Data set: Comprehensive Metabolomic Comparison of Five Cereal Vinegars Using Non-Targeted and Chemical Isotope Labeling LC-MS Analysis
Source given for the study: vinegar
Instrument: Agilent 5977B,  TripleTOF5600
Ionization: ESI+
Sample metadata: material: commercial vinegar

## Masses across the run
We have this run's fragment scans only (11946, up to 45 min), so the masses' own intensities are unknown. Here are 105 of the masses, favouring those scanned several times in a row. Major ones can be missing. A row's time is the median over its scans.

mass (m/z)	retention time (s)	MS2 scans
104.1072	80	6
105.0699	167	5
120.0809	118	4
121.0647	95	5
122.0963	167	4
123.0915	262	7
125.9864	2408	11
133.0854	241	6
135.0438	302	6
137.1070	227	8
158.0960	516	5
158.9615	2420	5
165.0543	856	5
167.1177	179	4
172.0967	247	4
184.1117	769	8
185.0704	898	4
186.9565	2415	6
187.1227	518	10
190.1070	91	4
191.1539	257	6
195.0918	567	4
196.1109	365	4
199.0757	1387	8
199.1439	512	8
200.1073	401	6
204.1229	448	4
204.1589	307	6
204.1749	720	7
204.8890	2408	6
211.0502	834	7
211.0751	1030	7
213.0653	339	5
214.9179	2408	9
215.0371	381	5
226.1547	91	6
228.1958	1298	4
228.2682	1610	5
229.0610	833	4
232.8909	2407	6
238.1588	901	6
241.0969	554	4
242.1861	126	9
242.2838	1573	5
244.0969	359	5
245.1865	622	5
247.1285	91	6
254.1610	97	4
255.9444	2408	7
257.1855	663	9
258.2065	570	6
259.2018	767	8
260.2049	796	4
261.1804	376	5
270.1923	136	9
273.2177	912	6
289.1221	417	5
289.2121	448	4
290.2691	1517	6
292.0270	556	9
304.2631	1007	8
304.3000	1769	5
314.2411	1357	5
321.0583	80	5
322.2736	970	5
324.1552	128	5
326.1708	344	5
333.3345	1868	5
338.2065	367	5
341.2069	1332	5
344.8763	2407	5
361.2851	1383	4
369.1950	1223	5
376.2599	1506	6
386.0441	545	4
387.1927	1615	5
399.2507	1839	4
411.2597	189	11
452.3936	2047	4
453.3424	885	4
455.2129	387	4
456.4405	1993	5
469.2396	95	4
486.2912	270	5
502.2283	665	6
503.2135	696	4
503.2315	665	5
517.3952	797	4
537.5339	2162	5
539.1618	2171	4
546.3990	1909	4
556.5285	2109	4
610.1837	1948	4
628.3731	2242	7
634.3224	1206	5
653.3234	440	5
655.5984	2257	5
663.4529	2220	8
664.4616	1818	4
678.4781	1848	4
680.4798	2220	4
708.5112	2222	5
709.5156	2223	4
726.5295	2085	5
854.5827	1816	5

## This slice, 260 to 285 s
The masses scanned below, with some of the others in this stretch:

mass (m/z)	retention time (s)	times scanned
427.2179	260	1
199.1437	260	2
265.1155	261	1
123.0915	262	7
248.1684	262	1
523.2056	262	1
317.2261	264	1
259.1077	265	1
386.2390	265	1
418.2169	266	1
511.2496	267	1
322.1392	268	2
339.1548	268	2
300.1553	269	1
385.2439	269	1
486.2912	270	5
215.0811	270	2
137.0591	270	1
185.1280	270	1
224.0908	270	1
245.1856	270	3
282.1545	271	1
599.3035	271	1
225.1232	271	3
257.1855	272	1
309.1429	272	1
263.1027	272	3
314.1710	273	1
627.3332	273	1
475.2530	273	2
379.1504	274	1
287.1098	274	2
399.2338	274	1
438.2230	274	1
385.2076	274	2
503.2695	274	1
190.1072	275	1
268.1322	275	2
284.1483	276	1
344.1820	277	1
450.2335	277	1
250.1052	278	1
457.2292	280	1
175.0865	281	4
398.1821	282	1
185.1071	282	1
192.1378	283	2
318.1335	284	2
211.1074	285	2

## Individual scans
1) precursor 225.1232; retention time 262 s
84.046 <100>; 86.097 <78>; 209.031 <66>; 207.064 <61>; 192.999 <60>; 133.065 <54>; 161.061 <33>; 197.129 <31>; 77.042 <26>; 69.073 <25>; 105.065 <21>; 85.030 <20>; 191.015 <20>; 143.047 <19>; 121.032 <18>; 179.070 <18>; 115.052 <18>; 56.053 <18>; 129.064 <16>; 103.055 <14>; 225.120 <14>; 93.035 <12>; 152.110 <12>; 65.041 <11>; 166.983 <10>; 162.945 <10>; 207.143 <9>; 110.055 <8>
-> Likely formula C11H16N2O3 ([M+H]+, ion C11H17N2O3+).

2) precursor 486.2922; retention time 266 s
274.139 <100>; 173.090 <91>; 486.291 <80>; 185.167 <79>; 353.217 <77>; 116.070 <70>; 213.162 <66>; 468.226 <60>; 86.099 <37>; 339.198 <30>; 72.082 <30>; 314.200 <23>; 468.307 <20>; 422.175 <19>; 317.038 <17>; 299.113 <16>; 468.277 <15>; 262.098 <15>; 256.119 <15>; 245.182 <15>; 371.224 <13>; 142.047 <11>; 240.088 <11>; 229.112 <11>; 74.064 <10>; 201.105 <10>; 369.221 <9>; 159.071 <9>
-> Best ion formula, uncertain: C22H40N5O7+. A better scan would help confirm this.

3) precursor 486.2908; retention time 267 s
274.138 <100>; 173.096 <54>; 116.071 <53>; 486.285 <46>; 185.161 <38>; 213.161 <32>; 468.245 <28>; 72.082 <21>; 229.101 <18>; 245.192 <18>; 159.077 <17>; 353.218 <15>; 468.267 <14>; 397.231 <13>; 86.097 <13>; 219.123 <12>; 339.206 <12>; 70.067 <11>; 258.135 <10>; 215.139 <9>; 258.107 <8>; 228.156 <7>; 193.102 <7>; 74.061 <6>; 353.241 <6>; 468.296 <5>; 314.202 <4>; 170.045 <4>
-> Best ion formula, uncertain: C22H40N5O7+. (p = 0.58).
Candidates for C22H39N5O7 [M+H]+, with the chance of each:
CC(C)CC(NC(=O)C(N)C(C)C)C(=O)NCC(=O)NC(C(=O)N1CCCC1C(=O)O)C(C)O (in silico): 8%
CC(C)CC(NC(=O)C(N)C(C)C)C(=O)NC(C(=O)N1CCCC1C(=O)NCC(=O)O)C(C)O (in silico): 4%
something else: 88%
Annotated peaks:
397.231 = C18H31N5O5+•
353.241 = C14H33N4O6+
353.218 = C17H29N4O4+
339.206 = C21H27N2O2+
274.138 = C6H20N5O7+
245.192 = C17H25O+
229.101 = C18H13+
219.123 = C10H19O5+
215.139 = C10H19N2O3+
213.161 = C11H21N2O2+
193.102 = C15H13+
173.096 = C12H13O+
170.045 = C7H8NO4+
159.077 = C6H11N2O3+
116.071 = C5H10NO2+
86.097 = C5H12N+

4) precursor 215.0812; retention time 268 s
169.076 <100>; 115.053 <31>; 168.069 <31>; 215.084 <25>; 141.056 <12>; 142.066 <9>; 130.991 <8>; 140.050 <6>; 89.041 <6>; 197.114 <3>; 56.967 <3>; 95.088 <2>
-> Likely formula C12H10N2O2 ([M+H]+, ion C12H11N2O2+). (p = 0.98).
Annotated peaks:
215.084 = C12H11N2O2+ (precursor)
169.076 = C11H9N2+ (loss of CH2O2)
168.069 = C11H8N2+•
142.066 = C10H8N+ (loss of C2H3NO2)
140.050 = C10H6N+ (loss of C2H5NO2)
115.053 = C9H7+

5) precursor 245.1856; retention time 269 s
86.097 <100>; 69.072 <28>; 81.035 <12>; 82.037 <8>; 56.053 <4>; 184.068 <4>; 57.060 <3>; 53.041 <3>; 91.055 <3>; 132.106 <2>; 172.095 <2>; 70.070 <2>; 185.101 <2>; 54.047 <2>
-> Ion formula C12H25N2O3+; adduct and structure open. Possibly formed in the source. (p = 0.91).
Annotated peaks:
86.097 = C5H12N+
81.035 = C5H5O+

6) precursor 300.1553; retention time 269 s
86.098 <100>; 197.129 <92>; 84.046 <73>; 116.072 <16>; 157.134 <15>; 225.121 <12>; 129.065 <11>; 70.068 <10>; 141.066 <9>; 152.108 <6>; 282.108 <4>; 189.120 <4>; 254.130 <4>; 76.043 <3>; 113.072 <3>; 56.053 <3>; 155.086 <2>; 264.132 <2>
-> Best ion formula, uncertain: C13H22N3O5+. This spectrum alone may not be enough to confirm it. Some main peaks are unassigned, so the spectrum may be mixed.

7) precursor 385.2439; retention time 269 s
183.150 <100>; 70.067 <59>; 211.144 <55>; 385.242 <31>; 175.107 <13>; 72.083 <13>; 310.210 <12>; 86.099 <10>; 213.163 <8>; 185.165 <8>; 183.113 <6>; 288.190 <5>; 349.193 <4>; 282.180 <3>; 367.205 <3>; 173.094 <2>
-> Likely formula C18H32N4O5 ([M+H]+, ion C18H33N4O5+). A better scan would help confirm this. (p = 0.93).
Candidates for C18H32N4O5 [M+H]+, with the chance of each:
CC(C)CC(N)C(=O)NCC(=O)N1CCCC1C(=O)NC(C(=O)O)C(C)C (in silico): 10%
CCC(C)C(N)C(=O)NCC(=O)N1CCCC1C(=O)NC(C(=O)O)C(C)C (in silico): 8%
something else: 82%
Annotated peaks:
385.242 = C18H33N4O5+ (precursor)
211.144 = C11H19N2O2+
185.165 = C10H21N2O+
183.150 = C10H19N2O+
183.113 = C9H15N2O2+

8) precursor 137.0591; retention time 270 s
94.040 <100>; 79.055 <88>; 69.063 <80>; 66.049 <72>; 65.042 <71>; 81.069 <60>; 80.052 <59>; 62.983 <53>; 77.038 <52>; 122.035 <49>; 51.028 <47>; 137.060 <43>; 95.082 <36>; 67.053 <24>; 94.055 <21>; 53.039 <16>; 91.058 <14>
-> Best ion formula, uncertain: C8H9O2+. This spectrum alone may not be enough to confirm it.

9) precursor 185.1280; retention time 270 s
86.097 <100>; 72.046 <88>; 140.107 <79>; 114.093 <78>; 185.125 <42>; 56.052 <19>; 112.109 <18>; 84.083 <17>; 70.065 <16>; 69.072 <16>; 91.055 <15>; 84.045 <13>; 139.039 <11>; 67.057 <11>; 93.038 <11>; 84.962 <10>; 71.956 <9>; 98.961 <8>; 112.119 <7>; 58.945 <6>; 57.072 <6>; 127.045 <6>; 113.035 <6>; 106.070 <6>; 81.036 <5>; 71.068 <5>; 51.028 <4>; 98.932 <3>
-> Ion formula C9H17N2O2+; adduct and structure open. This ion alone may not settle the call.

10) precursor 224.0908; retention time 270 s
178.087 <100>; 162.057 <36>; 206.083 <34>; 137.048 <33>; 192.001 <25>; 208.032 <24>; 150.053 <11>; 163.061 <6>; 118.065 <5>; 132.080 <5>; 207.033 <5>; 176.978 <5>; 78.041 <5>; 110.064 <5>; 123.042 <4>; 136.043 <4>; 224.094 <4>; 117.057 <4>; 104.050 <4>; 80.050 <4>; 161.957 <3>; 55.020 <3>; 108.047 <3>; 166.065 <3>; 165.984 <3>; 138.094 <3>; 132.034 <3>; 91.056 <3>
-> Likely formula C11H13NO4 ([M+H]+, ion C11H14NO4+). (p = 0.96).
Annotated peaks:
224.094 = C11H14NO4+ (precursor)
206.083 = C11H12NO3+ (loss of H2O)
178.087 = C10H12NO2+ (loss of CH2O2)
137.048 = C7H7NO2+•
118.065 = C8H8N+

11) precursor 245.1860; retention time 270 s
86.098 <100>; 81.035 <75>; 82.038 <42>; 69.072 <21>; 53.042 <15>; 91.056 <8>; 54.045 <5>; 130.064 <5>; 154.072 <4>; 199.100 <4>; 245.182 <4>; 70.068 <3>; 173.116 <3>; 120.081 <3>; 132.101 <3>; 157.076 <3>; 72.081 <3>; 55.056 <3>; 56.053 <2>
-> Best ion formula, uncertain: C12H25N2O3+. A better scan would help confirm this. Some main peaks are unassigned, so the spectrum may be mixed.

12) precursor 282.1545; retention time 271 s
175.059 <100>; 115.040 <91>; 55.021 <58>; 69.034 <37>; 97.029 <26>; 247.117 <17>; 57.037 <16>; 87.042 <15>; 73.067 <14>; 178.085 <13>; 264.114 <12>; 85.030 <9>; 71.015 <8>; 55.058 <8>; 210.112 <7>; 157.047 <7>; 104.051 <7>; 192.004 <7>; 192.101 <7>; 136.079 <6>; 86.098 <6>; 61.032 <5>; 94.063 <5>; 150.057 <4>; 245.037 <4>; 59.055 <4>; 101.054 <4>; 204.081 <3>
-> Likely formula C11H20O7 ([M+NH4]+, ion C11H24NO7+).

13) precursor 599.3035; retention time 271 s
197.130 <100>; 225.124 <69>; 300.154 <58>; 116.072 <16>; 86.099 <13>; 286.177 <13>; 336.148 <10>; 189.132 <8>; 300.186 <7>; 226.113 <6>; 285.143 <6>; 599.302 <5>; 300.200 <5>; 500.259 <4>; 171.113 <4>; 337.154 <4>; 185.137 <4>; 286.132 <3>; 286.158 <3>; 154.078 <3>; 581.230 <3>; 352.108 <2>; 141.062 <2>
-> Best ion formula, uncertain: C26H43N6O10+. This ion alone may not settle the call. (p = 0.58).
Annotated peaks:
599.302 = C26H43N6O10+ (precursor)
500.259 = C23H38N3O9+ (loss of C3H5N3O)
286.177 = C13H24N3O4+
225.124 = C11H17N2O3+
197.130 = C10H17N2O2+
116.072 = C5H10NO2+

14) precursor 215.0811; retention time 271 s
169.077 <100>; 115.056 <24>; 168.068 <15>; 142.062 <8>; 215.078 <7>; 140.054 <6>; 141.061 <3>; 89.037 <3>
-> Likely formula C12H10N2O2 ([M+H]+, ion C12H11N2O2+). (p = 1.00).
Annotated peaks:
169.077 = C11H9N2+ (loss of CH2O2)
168.068 = C11H8N2+•
115.056 = C9H7+

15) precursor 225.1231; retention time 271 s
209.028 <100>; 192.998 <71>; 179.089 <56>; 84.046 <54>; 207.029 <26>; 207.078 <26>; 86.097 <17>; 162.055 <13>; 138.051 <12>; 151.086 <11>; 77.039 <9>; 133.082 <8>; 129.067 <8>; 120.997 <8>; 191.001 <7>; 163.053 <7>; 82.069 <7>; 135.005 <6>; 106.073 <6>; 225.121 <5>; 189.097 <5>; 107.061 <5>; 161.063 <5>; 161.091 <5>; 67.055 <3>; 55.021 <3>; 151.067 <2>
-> Best ion formula, uncertain: C11H17N2O3+. A better scan would help confirm this. Some main peaks are unassigned, so the spectrum may be mixed.

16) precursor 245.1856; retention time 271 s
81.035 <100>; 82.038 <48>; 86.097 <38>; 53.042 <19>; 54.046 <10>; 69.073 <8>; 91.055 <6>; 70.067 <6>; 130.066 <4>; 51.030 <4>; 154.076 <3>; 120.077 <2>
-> Likely formula C12H24N2O3 ([M+H]+, ion C12H25N2O3+). (p = 0.97).
Annotated peaks:
130.066 = C9H8N+
91.055 = C7H7+
86.097 = C5H12N+
81.035 = C5H5O+

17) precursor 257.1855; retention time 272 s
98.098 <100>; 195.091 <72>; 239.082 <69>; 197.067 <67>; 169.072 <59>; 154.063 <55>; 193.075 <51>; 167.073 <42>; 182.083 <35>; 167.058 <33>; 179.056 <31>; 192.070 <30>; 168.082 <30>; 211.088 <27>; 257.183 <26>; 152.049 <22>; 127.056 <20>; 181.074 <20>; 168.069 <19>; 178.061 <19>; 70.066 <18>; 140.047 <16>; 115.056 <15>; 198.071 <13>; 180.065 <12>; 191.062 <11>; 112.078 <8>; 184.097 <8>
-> Fragments with one fitting formula: 98.098 C6H12N+, 70.066 C4H8N+.

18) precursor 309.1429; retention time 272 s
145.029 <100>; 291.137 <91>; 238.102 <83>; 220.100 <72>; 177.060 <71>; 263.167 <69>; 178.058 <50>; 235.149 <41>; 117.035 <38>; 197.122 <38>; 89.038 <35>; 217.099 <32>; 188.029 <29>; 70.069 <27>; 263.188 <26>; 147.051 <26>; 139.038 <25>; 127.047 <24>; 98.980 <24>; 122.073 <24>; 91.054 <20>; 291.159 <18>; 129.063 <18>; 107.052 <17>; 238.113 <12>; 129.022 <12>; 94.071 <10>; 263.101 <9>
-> Fragments with one fitting formula: 91.054 C7H7+, 89.038 C7H5+.

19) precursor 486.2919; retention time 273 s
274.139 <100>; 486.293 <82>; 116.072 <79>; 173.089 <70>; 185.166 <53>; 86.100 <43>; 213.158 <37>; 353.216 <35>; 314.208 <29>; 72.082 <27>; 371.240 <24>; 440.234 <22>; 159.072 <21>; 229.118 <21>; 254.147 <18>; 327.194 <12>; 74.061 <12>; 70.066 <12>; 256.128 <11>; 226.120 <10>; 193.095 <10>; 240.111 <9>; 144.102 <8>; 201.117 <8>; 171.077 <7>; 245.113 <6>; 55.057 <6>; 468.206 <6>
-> Best ion formula, uncertain: C22H40N5O7+. A better scan would help confirm this. (p = 0.71).
Annotated peaks:
486.293 = C22H40N5O7+ (precursor)
327.194 = C16H27N2O5+
314.208 = C15H28N3O4+
274.139 = C11H20N3O5+
256.128 = C11H18N3O4+
254.147 = C7H20N5O5+
245.113 = C10H17N2O5+
226.120 = C10H16N3O3+
193.095 = C5H13N4O4+
185.166 = C10H21N2O+
171.077 = C7H11N2O3+
144.102 = C7H14NO2+
116.072 = C5H10NO2+
74.061 = C3H8NO+
70.066 = C4H8N+

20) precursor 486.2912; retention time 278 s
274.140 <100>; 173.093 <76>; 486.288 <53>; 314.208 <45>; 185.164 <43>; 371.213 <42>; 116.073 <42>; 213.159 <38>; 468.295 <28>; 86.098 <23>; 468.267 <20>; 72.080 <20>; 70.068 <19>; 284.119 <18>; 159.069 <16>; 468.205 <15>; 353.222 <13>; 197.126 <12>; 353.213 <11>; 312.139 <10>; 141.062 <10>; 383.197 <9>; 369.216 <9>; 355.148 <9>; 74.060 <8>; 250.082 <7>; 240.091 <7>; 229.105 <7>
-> Fragments with one fitting formula: 86.098 C5H12N+, 74.060 C3H8NO+, 72.080 C4H10N+.

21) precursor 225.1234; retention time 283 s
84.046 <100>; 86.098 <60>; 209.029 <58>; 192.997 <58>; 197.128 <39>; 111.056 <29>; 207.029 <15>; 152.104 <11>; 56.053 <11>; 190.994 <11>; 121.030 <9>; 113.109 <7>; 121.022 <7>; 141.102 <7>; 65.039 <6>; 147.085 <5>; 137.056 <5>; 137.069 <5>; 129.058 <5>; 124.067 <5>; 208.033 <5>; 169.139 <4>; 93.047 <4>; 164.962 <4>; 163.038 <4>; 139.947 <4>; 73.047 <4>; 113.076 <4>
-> Likely formula C11H16N2O3 ([M+H]+, ion C11H17N2O3+). Some main peaks are unassigned, so the spectrum may be mixed.

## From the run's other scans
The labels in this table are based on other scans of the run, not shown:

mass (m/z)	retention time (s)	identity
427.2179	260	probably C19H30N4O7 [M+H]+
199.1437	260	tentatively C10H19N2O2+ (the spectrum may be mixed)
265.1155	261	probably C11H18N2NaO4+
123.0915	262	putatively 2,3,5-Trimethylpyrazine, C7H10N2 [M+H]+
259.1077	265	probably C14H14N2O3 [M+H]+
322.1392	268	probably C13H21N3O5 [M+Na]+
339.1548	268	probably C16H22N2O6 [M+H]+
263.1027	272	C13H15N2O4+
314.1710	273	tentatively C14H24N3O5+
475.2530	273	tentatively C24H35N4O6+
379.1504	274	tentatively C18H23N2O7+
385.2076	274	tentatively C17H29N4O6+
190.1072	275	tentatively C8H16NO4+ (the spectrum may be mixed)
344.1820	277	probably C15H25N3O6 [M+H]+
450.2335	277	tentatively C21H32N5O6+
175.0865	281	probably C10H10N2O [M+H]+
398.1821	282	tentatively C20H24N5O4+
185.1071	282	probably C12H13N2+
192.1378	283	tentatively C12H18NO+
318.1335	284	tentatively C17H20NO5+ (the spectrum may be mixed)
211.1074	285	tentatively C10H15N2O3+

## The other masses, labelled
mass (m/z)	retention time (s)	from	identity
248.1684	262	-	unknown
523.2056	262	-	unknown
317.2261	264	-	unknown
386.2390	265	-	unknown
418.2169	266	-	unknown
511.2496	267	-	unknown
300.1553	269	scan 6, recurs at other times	tentatively C13H22N3O5+ (the spectrum may be mixed) (perhaps background, or a peak's tail)
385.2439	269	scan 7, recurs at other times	probably C18H32N4O5 [M+H]+ (perhaps background, or a peak's tail)
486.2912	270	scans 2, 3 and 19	tentatively C22H40N5O7+
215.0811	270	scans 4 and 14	probably C12H10N2O2 [M+H]+
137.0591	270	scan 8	tentatively C8H9O2+
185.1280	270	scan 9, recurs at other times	probably C9H17N2O2+ (perhaps background, or a peak's tail)
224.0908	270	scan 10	probably C11H13NO4 [M+H]+
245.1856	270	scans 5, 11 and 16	probably C12H24N2O3 [M+H]+
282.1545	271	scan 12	probably C11H20O7 [M+NH4]+
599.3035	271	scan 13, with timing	probably [2M+H]+ of the molecule that gives 322.1392 (C13H21N3O5)
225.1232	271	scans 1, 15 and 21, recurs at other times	probably C11H16N2O3 [M+H]+ (perhaps background, or a peak's tail)
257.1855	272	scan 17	unknown
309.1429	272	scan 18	unknown
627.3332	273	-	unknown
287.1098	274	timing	probably [M+Na]+ of the molecule that gives 282.1545 (C11H20O7)
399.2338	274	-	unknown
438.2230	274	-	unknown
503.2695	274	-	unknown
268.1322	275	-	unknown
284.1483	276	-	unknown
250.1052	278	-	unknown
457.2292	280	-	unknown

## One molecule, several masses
- At 268 s, 2 masses probably come from one molecule, C13H21N3O5: 322.1392 [M+Na]+ and 599.3035 [2M+H]+.
- At 271 s, 2 masses probably come from one molecule, C11H20O7: 282.1545 [M+NH4]+ and 287.1098 [M+Na]+.